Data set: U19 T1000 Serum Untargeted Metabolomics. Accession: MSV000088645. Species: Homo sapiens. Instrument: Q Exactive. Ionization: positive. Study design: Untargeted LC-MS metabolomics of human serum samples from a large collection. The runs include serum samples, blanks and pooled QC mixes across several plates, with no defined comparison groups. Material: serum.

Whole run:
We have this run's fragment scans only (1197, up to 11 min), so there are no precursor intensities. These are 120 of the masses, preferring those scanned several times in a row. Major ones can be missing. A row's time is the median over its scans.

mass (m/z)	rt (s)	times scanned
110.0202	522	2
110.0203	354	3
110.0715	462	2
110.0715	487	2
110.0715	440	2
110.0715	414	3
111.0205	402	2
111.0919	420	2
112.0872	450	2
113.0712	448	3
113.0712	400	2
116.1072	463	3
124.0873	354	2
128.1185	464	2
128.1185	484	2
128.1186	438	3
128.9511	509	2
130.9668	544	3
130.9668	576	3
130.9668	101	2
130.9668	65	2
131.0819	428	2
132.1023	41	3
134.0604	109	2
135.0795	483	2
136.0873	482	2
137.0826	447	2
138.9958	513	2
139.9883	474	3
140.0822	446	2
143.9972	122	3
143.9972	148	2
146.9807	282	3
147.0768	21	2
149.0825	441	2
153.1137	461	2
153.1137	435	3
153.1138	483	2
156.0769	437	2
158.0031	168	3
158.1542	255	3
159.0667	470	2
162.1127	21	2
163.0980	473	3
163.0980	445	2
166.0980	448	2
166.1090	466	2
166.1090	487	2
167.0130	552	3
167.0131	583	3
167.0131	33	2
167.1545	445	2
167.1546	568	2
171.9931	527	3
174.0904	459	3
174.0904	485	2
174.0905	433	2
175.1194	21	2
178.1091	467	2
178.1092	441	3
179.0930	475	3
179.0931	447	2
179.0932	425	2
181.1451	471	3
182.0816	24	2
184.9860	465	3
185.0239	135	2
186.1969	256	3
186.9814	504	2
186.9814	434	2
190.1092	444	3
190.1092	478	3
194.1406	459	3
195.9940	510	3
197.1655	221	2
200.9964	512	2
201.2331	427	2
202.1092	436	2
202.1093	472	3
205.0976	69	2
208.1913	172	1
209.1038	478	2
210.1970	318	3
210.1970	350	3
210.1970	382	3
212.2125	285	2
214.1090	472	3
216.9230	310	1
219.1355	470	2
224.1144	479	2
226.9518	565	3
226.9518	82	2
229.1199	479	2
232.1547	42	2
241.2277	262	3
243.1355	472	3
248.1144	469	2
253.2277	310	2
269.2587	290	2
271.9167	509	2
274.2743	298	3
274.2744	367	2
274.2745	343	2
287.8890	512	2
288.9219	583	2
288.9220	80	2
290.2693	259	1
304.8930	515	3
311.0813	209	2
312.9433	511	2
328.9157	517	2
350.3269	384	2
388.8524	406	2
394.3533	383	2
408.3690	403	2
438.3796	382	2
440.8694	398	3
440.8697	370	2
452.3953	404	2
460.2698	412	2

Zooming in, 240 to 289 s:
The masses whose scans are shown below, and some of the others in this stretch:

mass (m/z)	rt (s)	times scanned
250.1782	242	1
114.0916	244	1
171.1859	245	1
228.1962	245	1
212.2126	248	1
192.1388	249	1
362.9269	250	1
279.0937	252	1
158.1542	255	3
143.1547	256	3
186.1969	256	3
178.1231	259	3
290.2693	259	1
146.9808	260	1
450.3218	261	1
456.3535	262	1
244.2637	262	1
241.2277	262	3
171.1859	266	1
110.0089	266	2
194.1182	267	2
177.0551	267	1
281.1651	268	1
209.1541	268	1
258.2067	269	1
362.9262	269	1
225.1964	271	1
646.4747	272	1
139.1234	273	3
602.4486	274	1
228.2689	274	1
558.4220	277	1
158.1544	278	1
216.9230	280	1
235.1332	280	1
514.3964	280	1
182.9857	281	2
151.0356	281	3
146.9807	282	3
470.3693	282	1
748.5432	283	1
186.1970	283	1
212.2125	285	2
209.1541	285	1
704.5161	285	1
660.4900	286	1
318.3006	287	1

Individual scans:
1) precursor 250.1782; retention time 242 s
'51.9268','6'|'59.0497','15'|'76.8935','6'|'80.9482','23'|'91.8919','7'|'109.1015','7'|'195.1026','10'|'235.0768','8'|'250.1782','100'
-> Ion formula C13H25NNaO2+; adduct and structure open. Another ion of the same compound would help confirm this.

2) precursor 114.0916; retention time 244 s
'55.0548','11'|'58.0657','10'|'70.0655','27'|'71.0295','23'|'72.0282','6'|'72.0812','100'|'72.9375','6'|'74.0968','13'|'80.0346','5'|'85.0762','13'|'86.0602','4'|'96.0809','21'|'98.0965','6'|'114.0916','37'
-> C6H12NO+; most likely C6H11NO as [M+H]+. No structure assigned. Confidence 0.88.
Fragment ions:
55.0548 C4H7+ (C2H5NO lost)
58.0657 C3H8N+ (C3H4O lost)
70.0655 C4H8N+ (C2H4O lost)
72.0812 C4H10N+ (C2H2O lost)
96.0809 C6H10N+ (H2O lost)
114.0916 precursor
Chance of each structure for C6H11NO [M+H]+:
3-iminohexan-2-one, CCCC(=N)C(C)=O (0.08)
2-Acetylpyrrolidine, CC(=O)C1CCCN1 (0.05)
5-iminohexan-2-one, CC(=N)CCC(C)=O (0.03)
none of these (0.84)

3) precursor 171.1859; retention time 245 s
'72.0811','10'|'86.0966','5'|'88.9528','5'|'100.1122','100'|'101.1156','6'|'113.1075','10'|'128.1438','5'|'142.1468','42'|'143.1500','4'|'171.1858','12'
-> C10H23N2+; most likely C10H22N2 as [M+H]+. No structure assigned. Confidence 0.88.
Fragment ions:
72.0811 C4H10N+ (C6H13N lost)
86.0966 C5H12N+ (C5H11N lost)
100.1122 C6H14N+ (C4H9N lost)
113.1075 C6H13N2+ (C4H10 lost)
128.1438 C8H18N+ (C2H5N lost)
171.1858 precursor
Chance of each structure for C10H22N2 [M+H]+:
N,N,N',N'-tetraethylethene-1,2-diamine, CCN(C=CN(CC)CC)CC (0.17)
none of these (0.83)

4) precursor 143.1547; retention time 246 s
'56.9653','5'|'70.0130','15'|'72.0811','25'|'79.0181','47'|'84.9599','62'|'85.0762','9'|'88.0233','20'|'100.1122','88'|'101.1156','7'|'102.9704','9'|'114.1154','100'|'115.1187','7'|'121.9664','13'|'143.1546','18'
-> C8H19N2+; most likely C8H18N2 as [M+H]+. No structure assigned. Confidence 0.74.
Fragment ions:
72.0811 C4H10N+ (C4H9N lost)
85.0762 C4H9N2+ (C4H10 lost)
100.1122 C6H14N+ (C2H5N lost)
143.1546 precursor

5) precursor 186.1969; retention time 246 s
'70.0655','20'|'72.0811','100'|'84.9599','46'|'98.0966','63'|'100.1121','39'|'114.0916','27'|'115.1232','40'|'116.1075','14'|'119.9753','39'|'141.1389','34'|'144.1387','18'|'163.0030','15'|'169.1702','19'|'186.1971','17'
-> C10H24N3+; most likely C10H23N3 as [M+H]+. No structure assigned. Confidence 0.82.
Fragment ions:
70.0655 C4H8N+
72.0811 C4H10N+
98.0966 C6H12N+ (C4H12N2 lost)
100.1121 C6H14N+ (C4H10N2 lost)
115.1232 C6H15N2+ (C4H9N lost)
141.1389 C8H17N2+ (C2H7N lost)
169.1702 C10H21N2+ (NH3 lost)
186.1971 precursor

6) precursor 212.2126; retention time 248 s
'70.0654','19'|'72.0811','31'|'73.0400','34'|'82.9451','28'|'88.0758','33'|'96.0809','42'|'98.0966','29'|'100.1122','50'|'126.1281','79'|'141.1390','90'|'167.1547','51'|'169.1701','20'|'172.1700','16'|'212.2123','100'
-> C12H26N3+; most likely C12H25N3 as [M+H]+. No structure assigned. Confidence 0.86.
Fragment ions:
70.0654 C4H8N+
72.0811 C4H10N+
96.0809 C6H10N+
98.0966 C6H12N+
100.1122 C6H14N+
126.1281 C8H16N+ (C4H10N2 lost)
141.1390 C8H17N2+ (C4H9N lost)
167.1547 C10H19N2+ (C2H7N lost)
169.1701 C10H21N2+ (C2H5N lost)
212.2123 precursor

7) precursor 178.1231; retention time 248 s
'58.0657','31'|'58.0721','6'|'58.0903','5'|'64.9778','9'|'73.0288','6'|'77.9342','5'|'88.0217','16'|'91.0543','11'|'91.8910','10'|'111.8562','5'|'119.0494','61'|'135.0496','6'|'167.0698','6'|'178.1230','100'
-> Ion formula C11H16NO+; adduct and structure open. A better scan would help confirm this. Confidence 0.98.
Fragment ions:
58.0657 C3H8N+
91.0543 C7H7+ (C4H9NO lost)
119.0494 C8H7O+ (C3H9N lost)
178.1230 precursor
Chance of each structure for C11H16NO [M]+:
(2-formylphenyl)methyl-trimethylazanium, C[N+](C)(C)Cc1ccccc1C=O (0.26)
trimethyl(phenacyl)azanium, C[N+](C)(C)CC(=O)c1ccccc1 (0.16)
(3-formylphenyl)methyl-trimethylazanium, C[N+](C)(C)Cc1cccc(C=O)c1 (0.08)
(4-formylphenyl)methyl-trimethylazanium, C[N+](C)(C)Cc1ccc(C=O)cc1 (0.05)
none of these (0.45)

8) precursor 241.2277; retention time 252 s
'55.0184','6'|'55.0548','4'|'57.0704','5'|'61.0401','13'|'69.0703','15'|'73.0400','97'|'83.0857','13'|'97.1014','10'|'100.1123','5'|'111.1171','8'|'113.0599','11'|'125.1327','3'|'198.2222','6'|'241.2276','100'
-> C14H29N2O+; most likely C14H28N2O as [M+H]+. No structure assigned. Confidence 0.89.
Fragment ions:
55.0184 C3H3O+
55.0548 C4H7+
57.0704 C4H9+
69.0703 C5H9+
73.0400 C2H5N2O+
83.0857 C6H11+
97.1014 C7H13+
100.1123 C6H14N+
111.1171 C8H15+
198.2222 C13H28N+ (HNCO lost)
241.2276 precursor
Chance of each structure for C14H28N2O [M+H]+:
4-undecylimidazolidin-2-one, CCCCCCCCCCCC1CNC(=O)N1 (0.08)
5,5-dipentyl-1,3-diazinan-2-one, CCCCCC1(CCCCC)CNC(=O)NC1 (0.07)
4,5,6-tri(propan-2-yl)-1,3-diazepan-2-one, CC(C)C1CNC(=O)NC(C(C)C)C1C(C)C (0.04)
CCCCCC1(CCCCC)CCNC(=O)N1 (in silico) (0.03)
none of these (0.78)

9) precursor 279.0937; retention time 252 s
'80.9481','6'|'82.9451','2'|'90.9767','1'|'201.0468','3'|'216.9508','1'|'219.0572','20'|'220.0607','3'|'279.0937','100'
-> Tentative composition C18H16OP+.

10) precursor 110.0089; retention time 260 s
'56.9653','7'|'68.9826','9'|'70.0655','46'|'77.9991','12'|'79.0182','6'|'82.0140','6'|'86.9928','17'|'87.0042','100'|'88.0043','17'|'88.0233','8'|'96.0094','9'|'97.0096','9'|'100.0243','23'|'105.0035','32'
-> Likely magnesium adduct ion: MgC3H4NO2+. Confidence 0.94.

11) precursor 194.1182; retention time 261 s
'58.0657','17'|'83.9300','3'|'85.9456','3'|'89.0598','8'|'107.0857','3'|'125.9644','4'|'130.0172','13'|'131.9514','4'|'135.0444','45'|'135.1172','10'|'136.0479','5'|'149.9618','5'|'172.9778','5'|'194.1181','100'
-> Tentative composition C11H16NO2+. Confidence 0.62.
Fragment ions:
58.0657 C3H8N+
107.0857 C8H11+ (C3H5NO2 lost)
135.0444 C8H7O2+ (C3H9N lost)
135.1172 C10H15+ (CHNO2 lost)
194.1181 precursor
Chance of each structure:
(3-carboxyphenyl)methyl-trimethylazanium, C[N+](C)(C)Cc1cccc(C(=O)O)c1 as [M]+ (0.34)
(4-carboxyphenyl)methyl-trimethylazanium, C[N+](C)(C)Cc1ccc(C(=O)O)cc1 as [M]+ (0.12)
1,3-Benzodioxolylbutanamine, CCC(N)Cc1ccc2c(c1)OCO2 as [M+H]+ (0.05)
none of these (0.49)

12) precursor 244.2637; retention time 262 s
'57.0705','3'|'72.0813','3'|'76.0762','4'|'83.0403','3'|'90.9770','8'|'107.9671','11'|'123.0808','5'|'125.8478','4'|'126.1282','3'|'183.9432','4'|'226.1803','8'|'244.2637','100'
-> C15H34NO+; most likely C15H33NO as [M+H]+. No structure assigned.

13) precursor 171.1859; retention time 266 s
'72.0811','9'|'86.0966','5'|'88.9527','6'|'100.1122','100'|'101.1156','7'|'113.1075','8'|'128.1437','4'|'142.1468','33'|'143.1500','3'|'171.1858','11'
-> C10H23N2+; most likely C10H22N2 as [M+H]+. No structure assigned. Confidence 0.88.
Fragment ions:
72.0811 C4H10N+ (C6H13N lost)
86.0966 C5H12N+ (C5H11N lost)
100.1122 C6H14N+ (C4H9N lost)
113.1075 C6H13N2+ (C4H10 lost)
128.1437 C8H18N+ (C2H5N lost)
171.1858 precursor
Chance of each structure for C10H22N2 [M+H]+:
N,N,N',N'-tetraethylethene-1,2-diamine, CCN(C=CN(CC)CC)CC (0.17)
none of these (0.83)

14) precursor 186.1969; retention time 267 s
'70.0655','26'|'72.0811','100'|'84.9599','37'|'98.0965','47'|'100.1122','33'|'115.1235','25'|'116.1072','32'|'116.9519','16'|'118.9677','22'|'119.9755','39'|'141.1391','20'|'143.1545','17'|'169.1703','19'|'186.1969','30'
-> C10H24N3+; most likely C10H23N3 as [M+H]+. No structure assigned. Confidence 0.82.
Fragment ions:
70.0655 C4H8N+
72.0811 C4H10N+
98.0965 C6H12N+ (C4H12N2 lost)
100.1122 C6H14N+ (C4H10N2 lost)
115.1235 C6H15N2+ (C4H9N lost)
141.1391 C8H17N2+ (C2H7N lost)
143.1545 C8H19N2+ (C2H5N lost)
169.1703 C10H21N2+ (NH3 lost)
186.1969 precursor

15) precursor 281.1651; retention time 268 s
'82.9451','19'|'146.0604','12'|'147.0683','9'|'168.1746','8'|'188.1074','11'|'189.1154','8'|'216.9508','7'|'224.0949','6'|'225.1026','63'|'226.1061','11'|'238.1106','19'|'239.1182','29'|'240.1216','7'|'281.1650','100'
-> Tentative composition C18H21N2O+. Confidence 0.73.
Fragment ions:
146.0604 C9H8NO+
147.0683 C9H9NO+•
188.1074 C12H14NO+ (C6H7N lost)
189.1154 C12H15NO+•
225.1026 C14H13N2O+ (C4H8 lost)
238.1106 C15H14N2O+•
239.1182 C15H15N2O+ (C3H6 lost)
281.1650 precursor

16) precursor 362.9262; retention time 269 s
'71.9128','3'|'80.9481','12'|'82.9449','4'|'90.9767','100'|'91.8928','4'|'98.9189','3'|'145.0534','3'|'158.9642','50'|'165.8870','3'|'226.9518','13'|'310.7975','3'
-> Likely salt cluster ion. Confidence 0.80.

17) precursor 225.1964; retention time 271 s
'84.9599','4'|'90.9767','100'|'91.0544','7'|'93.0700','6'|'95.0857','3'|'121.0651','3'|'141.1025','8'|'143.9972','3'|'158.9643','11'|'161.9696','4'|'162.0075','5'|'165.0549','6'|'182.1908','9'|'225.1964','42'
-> Ion formula C13H25N2O+; adduct and structure open. A better scan would help confirm this. Some main peaks are unassigned, so the spectrum may be mixed.

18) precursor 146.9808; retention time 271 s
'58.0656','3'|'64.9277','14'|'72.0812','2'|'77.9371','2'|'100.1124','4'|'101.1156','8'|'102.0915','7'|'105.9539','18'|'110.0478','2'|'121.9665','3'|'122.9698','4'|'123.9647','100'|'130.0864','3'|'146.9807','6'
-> Likely inorganic or metal-containing ion. Confidence 0.80.

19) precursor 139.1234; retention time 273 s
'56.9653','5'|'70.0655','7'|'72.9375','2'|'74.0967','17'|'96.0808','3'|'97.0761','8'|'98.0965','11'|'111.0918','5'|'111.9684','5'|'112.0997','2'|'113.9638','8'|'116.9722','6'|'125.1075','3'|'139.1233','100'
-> Tentative composition C8H15N2+. The call may need more than this one scan. Confidence 0.73.
Fragment ions:
70.0655 C4H8N+ (C4H7N lost)
74.0967 C4H12N+ (C4H3N lost)
96.0808 C6H10N+ (C2H5N lost)
97.0761 C5H9N2+ (C3H6 lost)
98.0965 C6H12N+ (C2H3N lost)
111.0918 C6H11N2+ (C2H4 lost)
125.1075 C7H13N2+ (CH2 lost)
139.1233 precursor

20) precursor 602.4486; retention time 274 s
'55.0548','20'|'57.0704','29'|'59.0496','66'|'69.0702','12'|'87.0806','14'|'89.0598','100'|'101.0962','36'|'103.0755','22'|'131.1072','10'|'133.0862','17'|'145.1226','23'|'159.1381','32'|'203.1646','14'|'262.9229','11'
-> Tentatively CCCCCOCCOCCOCCOCCOCCOCCOCCOCCOCCOCCOCCCC or a related isomer (C29H60O11, [M+NH4]+). Confidence 0.52.
Fragment ions:
55.0548 C4H7+
57.0704 C4H9+
59.0496 C3H7O+
69.0702 C5H9+
87.0806 C5H11O+
89.0598 C4H9O2+
101.0962 C6H13O+
103.0755 C5H11O2+
131.1072 C7H15O2+
133.0862 C6H13O3+
145.1226 C8H17O2+
159.1381 C9H19O2+
203.1646 C11H23O3+

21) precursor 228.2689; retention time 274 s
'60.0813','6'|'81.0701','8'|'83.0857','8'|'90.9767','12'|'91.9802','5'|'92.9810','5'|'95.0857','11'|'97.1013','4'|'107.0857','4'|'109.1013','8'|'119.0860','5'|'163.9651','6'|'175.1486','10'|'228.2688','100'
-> Tentative composition C15H34N+.

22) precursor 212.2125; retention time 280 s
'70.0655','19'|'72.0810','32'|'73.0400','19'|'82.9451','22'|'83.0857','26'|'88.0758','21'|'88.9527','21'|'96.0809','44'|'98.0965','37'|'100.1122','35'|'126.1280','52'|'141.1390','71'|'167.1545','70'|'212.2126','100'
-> Tentative composition C12H26N3+. Confidence 0.88.
Fragment ions:
70.0655 C4H8N+
72.0810 C4H10N+
83.0857 C6H11+
96.0809 C6H10N+
98.0965 C6H12N+
100.1122 C6H14N+
126.1280 C8H16N+ (C4H10N2 lost)
141.1390 C8H17N2+ (C4H9N lost)
167.1545 C10H19N2+ (C2H7N lost)
212.2126 precursor

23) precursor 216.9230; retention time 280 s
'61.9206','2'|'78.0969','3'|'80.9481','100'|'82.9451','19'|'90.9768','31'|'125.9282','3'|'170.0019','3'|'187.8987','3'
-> Likely salt cluster ion: C2O2ClF3Na3+. Confidence 0.97.

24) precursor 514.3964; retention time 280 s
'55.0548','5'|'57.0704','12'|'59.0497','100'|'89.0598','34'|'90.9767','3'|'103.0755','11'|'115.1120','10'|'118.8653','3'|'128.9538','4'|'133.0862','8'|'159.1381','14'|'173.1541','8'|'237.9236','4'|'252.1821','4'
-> Tentative composition C25H56NO9+. Confidence 0.58.
Fragment ions:
55.0548 C4H7+
57.0704 C4H9+
59.0497 C3H7O+
89.0598 C4H9O2+
103.0755 C5H11O2+
115.1120 C7H15O+
133.0862 C6H13O3+
159.1381 C9H19O2+
173.1541 C10H21O2+

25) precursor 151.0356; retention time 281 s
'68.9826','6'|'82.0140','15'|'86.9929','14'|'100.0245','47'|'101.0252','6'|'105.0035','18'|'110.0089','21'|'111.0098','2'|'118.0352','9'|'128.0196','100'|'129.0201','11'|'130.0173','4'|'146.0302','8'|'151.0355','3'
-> Likely magnesium adduct ion: MgC5H7N2O2+. Confidence 0.79.

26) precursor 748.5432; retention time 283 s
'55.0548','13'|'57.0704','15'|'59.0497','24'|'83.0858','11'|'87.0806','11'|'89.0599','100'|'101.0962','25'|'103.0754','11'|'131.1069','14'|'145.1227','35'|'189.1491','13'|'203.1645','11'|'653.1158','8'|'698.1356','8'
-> C36H78NO14+; most likely C36H74O14 as [M+NH4]+. No structure assigned. Confidence 0.88.
Fragment ions:
55.0548 C4H7+
57.0704 C4H9+
59.0497 C3H7O+
83.0858 C6H11+
87.0806 C5H11O+
89.0599 C4H9O2+
101.0962 C6H13O+
103.0754 C5H11O2+
131.1069 C7H15O2+
145.1227 C8H17O2+
189.1491 C10H21O3+
203.1645 C11H23O3+

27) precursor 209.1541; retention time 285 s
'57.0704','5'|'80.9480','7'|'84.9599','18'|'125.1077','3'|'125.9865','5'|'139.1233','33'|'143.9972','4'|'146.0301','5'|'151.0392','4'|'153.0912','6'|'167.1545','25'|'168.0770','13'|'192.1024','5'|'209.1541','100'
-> Tentative composition C13H21O2+. The call may need more than this one scan.

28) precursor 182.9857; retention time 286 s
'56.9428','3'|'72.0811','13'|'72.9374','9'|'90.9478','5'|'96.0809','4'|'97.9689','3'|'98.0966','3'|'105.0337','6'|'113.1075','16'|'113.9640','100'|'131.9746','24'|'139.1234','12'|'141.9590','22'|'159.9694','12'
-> Likely inorganic or metal-containing ion. Confidence 0.80.

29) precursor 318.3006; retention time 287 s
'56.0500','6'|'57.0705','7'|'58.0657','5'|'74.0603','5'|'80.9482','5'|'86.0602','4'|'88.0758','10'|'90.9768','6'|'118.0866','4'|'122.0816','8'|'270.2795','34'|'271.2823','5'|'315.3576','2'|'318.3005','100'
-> Tentatively N,N-bis(2-hydroxyethyl)tetradecan-1-amine oxide, CCCCCCCCCCCCCC[N+]([O-])(CCO)CCO or a related isomer (C18H39NO3, [M+H]+). Confidence 0.69. Likely class: Organonitrogen compounds.
Fragment ions:
56.0500 C3H6N+
57.0705 C4H9+
58.0657 C3H8N+
74.0603 C3H8NO+
86.0602 C4H8NO+
88.0758 C4H10NO+
118.0866 C5H12NO2+
122.0816 C4H12NO3+
270.2795 C17H36NO+ (CH4O2 lost)
318.3005 precursor

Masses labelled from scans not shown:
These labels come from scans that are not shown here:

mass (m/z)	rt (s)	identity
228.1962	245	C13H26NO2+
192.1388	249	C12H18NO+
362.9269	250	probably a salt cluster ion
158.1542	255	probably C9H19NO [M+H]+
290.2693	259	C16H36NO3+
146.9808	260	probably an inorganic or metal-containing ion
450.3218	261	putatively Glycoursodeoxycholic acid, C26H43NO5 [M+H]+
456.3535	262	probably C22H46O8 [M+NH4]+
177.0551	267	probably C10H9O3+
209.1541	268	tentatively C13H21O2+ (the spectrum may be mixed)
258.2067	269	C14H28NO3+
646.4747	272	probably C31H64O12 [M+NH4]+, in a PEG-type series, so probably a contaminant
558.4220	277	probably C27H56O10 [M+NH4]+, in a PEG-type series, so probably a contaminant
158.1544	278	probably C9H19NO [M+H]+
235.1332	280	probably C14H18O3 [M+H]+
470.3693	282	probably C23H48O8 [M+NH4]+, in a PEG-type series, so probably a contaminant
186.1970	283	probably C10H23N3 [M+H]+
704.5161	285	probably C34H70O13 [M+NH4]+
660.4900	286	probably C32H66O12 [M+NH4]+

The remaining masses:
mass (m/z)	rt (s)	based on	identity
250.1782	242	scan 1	probably C13H25NNaO2+
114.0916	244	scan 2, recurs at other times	probably C6H11NO [M+H]+ (perhaps background, or a peak's tail)
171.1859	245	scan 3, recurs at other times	probably C10H22N2 [M+H]+ (perhaps background, or a peak's tail)
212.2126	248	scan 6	probably C12H25N3 [M+H]+
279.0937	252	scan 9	tentatively C18H16OP+
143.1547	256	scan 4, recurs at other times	probably C8H18N2 [M+H]+ (perhaps background, or a peak's tail)
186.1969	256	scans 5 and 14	probably C10H23N3 [M+H]+
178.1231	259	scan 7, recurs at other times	probably C11H16NO+ (perhaps background, or a peak's tail)
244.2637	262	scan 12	probably C15H33NO [M+H]+
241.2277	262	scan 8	probably C14H28N2O [M+H]+
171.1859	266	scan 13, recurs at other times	probably C10H22N2 [M+H]+ (perhaps background, or a peak's tail)
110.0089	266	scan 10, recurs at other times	probably a magnesium adduct ion (perhaps background, or a peak's tail)
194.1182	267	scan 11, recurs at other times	tentatively C11H16NO2+ (perhaps background, or a peak's tail)
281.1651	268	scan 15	tentatively C18H21N2O+
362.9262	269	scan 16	probably a salt cluster ion
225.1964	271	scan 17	probably C13H25N2O+ (the spectrum may be mixed)
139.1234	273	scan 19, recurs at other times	tentatively C8H15N2+ (perhaps background, or a peak's tail)
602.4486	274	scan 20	tentatively CCCCCOCCOCCOCCOCCOCCOCCOCCOCCOCCOCCOCCCC or an isomer, C29H60O11 [M+NH4]+, usually a lab contaminant
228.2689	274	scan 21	tentatively C15H34N+
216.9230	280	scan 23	probably a salt cluster ion
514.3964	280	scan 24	tentatively C25H56NO9+, in a PEG-type series, so probably a contaminant
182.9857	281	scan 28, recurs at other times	probably an inorganic or metal-containing ion (perhaps background, or a peak's tail)
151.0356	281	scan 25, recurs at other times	probably a magnesium adduct ion (perhaps background, or a peak's tail)
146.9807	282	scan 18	probably an inorganic or metal-containing ion
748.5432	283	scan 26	probably C36H74O14 [M+NH4]+
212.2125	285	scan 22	tentatively C12H26N3+
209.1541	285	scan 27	tentatively C13H21O2+
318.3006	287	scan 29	tentatively N,N-bis(2-hydroxyethyl)tetradecan-1-amine oxide or an isomer, C18H39NO3 [M+H]+, usually a lab contaminant